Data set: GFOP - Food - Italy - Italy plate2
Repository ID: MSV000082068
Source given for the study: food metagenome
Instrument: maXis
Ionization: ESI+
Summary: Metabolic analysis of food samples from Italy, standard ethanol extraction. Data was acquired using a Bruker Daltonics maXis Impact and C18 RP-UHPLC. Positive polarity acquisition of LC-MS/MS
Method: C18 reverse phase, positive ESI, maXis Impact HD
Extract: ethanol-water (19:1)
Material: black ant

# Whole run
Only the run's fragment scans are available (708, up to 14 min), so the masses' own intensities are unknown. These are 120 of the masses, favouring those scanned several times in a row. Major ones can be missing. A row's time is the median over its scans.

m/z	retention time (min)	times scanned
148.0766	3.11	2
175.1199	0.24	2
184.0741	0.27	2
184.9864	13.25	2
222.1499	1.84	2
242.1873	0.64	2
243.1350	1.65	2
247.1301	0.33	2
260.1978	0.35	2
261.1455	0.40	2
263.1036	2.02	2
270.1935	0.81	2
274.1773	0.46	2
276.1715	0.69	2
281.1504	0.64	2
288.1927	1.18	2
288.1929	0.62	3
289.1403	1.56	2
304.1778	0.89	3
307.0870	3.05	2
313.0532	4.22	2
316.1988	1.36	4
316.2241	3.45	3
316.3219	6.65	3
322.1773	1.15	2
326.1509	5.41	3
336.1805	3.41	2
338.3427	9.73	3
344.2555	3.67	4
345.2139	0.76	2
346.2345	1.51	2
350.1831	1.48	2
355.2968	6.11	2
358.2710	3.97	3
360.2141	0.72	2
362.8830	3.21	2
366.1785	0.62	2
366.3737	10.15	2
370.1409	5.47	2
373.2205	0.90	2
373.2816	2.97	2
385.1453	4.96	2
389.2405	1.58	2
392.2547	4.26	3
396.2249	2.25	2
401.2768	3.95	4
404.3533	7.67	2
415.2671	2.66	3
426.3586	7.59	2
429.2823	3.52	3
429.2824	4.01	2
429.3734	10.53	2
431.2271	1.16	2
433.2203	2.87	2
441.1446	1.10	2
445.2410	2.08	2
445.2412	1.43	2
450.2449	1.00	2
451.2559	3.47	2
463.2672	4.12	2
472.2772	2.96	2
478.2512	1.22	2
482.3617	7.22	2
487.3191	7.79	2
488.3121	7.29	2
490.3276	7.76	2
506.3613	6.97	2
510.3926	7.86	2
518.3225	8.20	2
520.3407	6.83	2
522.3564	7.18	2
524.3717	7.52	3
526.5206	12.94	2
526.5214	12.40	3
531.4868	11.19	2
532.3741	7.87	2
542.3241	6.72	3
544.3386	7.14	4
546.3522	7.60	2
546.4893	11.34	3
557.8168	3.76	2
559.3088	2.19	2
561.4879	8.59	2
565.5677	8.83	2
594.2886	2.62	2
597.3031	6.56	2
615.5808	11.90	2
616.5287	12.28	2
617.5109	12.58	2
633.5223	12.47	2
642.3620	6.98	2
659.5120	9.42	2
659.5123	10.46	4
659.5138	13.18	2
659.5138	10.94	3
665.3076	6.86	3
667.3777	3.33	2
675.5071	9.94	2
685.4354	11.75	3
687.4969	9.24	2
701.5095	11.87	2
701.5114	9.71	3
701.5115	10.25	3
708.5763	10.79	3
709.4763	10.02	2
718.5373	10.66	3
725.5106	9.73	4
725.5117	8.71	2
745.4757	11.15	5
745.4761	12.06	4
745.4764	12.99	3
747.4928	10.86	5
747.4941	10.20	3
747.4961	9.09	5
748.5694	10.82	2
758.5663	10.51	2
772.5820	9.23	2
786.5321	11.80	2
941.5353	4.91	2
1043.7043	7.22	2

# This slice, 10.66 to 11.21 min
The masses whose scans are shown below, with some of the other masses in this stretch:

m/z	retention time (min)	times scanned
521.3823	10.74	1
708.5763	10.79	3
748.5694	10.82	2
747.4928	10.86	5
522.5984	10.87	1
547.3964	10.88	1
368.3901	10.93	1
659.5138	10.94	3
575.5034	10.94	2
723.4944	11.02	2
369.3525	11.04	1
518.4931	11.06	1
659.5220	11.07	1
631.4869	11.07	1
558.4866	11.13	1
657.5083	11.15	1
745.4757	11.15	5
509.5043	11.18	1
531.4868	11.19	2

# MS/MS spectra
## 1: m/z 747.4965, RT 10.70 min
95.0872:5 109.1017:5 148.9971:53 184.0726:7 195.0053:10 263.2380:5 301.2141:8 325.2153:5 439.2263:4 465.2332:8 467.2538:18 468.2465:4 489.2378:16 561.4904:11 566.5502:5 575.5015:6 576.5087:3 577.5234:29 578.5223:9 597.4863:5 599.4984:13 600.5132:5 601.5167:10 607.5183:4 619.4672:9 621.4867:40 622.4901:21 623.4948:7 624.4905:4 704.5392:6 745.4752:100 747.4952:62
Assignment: Fragment formulas: 195.0053 C3H9NaO6P+, 109.1017 C8H13+, 95.0872 C7H11+. Ion formula C41H73NaO8P+; adduct and structure open.

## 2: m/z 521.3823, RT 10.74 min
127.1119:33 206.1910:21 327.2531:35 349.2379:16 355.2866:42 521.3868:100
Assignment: Assigned product ions: 355.2866 C21H39O4+, 327.2531 C17H36NaO4+. Tentative composition C29H54NaO6+.

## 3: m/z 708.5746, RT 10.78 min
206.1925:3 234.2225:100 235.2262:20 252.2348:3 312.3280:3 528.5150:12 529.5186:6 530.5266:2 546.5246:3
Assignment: Precursor loses C6H12O6 to 528.5150. Likely the lipid HexCer 36:2;O2 (C42H79NO8, [M+H-H2O]+). Confidence 0.81.

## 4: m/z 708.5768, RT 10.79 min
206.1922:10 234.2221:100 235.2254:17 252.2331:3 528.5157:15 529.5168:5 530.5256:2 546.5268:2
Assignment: Precursor loses C6H12O6 to 528.5157. Likely the lipid HexCer 36:2;O2 (C42H79NO8, [M+H-H2O]+). This scan alone may not settle the call. Confidence 0.74.

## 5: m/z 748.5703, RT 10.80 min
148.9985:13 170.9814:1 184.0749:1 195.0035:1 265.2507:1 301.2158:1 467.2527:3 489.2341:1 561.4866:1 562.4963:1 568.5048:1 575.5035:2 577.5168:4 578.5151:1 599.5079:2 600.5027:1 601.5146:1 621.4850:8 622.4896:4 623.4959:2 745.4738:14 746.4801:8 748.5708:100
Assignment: Tentative composition C42H79NNaO8+. This ion alone may not settle the call.

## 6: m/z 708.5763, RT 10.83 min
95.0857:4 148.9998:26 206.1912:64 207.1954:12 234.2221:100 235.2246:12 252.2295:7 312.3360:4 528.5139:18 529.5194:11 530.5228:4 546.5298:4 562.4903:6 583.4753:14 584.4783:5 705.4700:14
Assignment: Precursor loses C6H12O6 to 528.5139. Tentative composition C42H78NO7+. This scan alone may not settle the call.

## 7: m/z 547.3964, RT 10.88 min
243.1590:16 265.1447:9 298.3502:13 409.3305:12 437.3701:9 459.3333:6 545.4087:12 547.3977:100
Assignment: Ion formula C31H56NaO6+; adduct and structure open. This scan alone may not settle the call.

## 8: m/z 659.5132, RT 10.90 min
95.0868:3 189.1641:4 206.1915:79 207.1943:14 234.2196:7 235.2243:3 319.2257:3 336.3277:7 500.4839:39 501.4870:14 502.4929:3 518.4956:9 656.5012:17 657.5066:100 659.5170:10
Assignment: Fragments: 518.4956 C34H64NO2+, 336.3277 C22H42NO+, 206.1915 C14H24N+. Ion formula C36H72N2O6P+; adduct and structure open.

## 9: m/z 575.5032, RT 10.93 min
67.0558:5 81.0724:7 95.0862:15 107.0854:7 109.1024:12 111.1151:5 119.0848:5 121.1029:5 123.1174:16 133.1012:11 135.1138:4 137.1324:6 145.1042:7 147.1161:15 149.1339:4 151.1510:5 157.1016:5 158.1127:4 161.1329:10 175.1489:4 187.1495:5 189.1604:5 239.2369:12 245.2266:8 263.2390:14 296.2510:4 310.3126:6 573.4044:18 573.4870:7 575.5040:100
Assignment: Low-mass fragments fit 161.1329 C12H17+, 157.1016 C12H13+, 123.1174 C9H15+, 109.1024 C8H13+, 95.0862 C7H11+.

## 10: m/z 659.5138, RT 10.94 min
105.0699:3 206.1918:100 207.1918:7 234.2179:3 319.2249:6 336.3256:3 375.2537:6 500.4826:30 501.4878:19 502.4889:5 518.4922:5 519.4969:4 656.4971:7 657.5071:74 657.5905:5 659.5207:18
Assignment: Tentatively the lipid PE-Cer 34:2;O2 (C36H71N2O6P, [M+H]+).

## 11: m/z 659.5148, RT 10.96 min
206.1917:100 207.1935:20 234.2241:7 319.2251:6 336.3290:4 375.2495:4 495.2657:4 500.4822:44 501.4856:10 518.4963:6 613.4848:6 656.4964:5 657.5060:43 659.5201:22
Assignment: Likely the lipid PE-Cer 34:2;O2 (C36H71N2O6P, [M+H]+).

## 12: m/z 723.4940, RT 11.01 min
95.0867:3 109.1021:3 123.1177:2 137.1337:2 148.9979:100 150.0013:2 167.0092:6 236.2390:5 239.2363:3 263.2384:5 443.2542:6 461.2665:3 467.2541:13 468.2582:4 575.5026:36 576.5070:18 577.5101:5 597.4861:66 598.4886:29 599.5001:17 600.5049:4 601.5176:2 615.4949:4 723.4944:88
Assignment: Assigned ions: 615.4949 C37H69NaO3P+, 575.5026 C35H68NaO4+, 263.2384 C18H31O+, 167.0092 C2H9NaO5P+, 148.9979 C2H7NaO4P+. Tentatively CCCCCC=CCC=CCCCCCCCC(=O)OCC(COP(=O)(O)OCC)OC(=O)CCCCCCCCCCCCCCC or a related isomer (C39H73O8P, [M+Na]+). Confidence 0.53. Class: Glycerophospholipids.

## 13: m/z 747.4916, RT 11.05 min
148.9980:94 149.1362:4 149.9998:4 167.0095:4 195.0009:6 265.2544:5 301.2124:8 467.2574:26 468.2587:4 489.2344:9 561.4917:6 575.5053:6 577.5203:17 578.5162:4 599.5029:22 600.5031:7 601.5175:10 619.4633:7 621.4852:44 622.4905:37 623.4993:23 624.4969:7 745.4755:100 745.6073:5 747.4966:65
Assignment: Fragment formulas: 599.5029 C37H68NaO4+, 265.2544 C18H33O+, 167.0095 C2H9NaO5P+, 148.9980 C2H7NaO4P+. Ion formula C41H73NaO8P+; adduct and structure open. Confidence 0.95. Class: Glycerophospholipids.

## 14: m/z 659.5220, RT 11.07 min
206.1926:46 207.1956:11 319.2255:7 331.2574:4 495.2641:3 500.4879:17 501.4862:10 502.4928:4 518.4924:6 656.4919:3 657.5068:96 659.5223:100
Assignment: Assigned ions: 500.4879 C34H62NO+, 206.1926 C14H24N+. Tentative composition C36H71N2O8+.

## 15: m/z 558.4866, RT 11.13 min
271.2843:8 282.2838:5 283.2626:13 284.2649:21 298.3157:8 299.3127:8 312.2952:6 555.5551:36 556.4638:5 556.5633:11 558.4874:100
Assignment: Tentative composition C34H65NNaO3+. This ion alone may not settle the call.

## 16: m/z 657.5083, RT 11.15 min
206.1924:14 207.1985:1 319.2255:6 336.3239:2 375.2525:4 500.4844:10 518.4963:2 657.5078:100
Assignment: Tentative composition C39H70NaO6+. This scan alone may not settle the call. Confidence 0.77.

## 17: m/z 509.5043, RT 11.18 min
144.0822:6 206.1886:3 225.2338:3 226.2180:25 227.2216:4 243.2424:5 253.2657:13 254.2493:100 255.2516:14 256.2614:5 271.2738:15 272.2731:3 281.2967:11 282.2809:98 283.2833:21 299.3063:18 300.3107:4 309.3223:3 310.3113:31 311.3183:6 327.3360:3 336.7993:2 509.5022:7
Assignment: Assigned ions: 310.3113 C20H40NO+, 282.2809 C18H36NO+, 281.2967 C18H37N2+, 254.2493 C16H32NO+, 253.2657 C16H33N2+, 226.2180 C14H28NO+. Tentatively N-[2-(tetradecanoylamino)ethyl]hexadecanamide, CCCCCCCCCCCCCCCC(=O)NCCNC(=O)CCCCCCCCCCCCC or a related isomer (C32H64N2O2, [M+H]+). Confidence 0.50. Class: Fatty Acyls.

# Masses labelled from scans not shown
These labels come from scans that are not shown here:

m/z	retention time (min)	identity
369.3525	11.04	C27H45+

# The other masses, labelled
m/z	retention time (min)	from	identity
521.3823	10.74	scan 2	tentatively C29H54NaO6+
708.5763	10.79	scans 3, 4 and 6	likely HexCer 36:2;O2, C42H79NO8 [M+H-H2O]+
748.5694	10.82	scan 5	tentatively C42H79NNaO8+
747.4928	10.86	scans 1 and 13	probably C41H73NaO8P+
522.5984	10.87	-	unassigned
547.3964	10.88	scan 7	probably C31H56NaO6+
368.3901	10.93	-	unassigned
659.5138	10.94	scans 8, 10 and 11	likely PE-Cer 34:2;O2, C36H71N2O6P [M+H]+
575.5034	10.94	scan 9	unassigned
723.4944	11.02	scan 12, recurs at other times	tentatively CCCCCC=CCC=CCCCCCCCC(=O)OCC(COP(=O)(O)OCC)OC(=O)CCCCCCCCCCCCCCC or an isomer, C39H73O8P [M+Na]+ (perhaps background, or a peak's tail)
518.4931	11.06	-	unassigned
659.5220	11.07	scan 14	tentatively C36H71N2O8+
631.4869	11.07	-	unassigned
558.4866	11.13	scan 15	tentatively C34H65NNaO3+
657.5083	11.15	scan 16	tentatively C39H70NaO6+
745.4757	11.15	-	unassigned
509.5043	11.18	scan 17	tentatively N-[2-(tetradecanoylamino)ethyl]hexadecanamide or an isomer, C32H64N2O2 [M+H]+, usually a lab contaminant
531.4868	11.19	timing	probably [M+Na]+ of the molecule that gives 509.5043 (C32H64N2O2), usually a lab contaminant

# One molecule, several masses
- At 11.18 min, 2 masses probably come from one molecule, tentatively N-[2-(tetradecanoylamino)ethyl]hexadecanamide or an isomer (C32H64N2O2), usually a lab contaminant: 509.5043 [M+H]+ and 531.4868 [M+Na]+.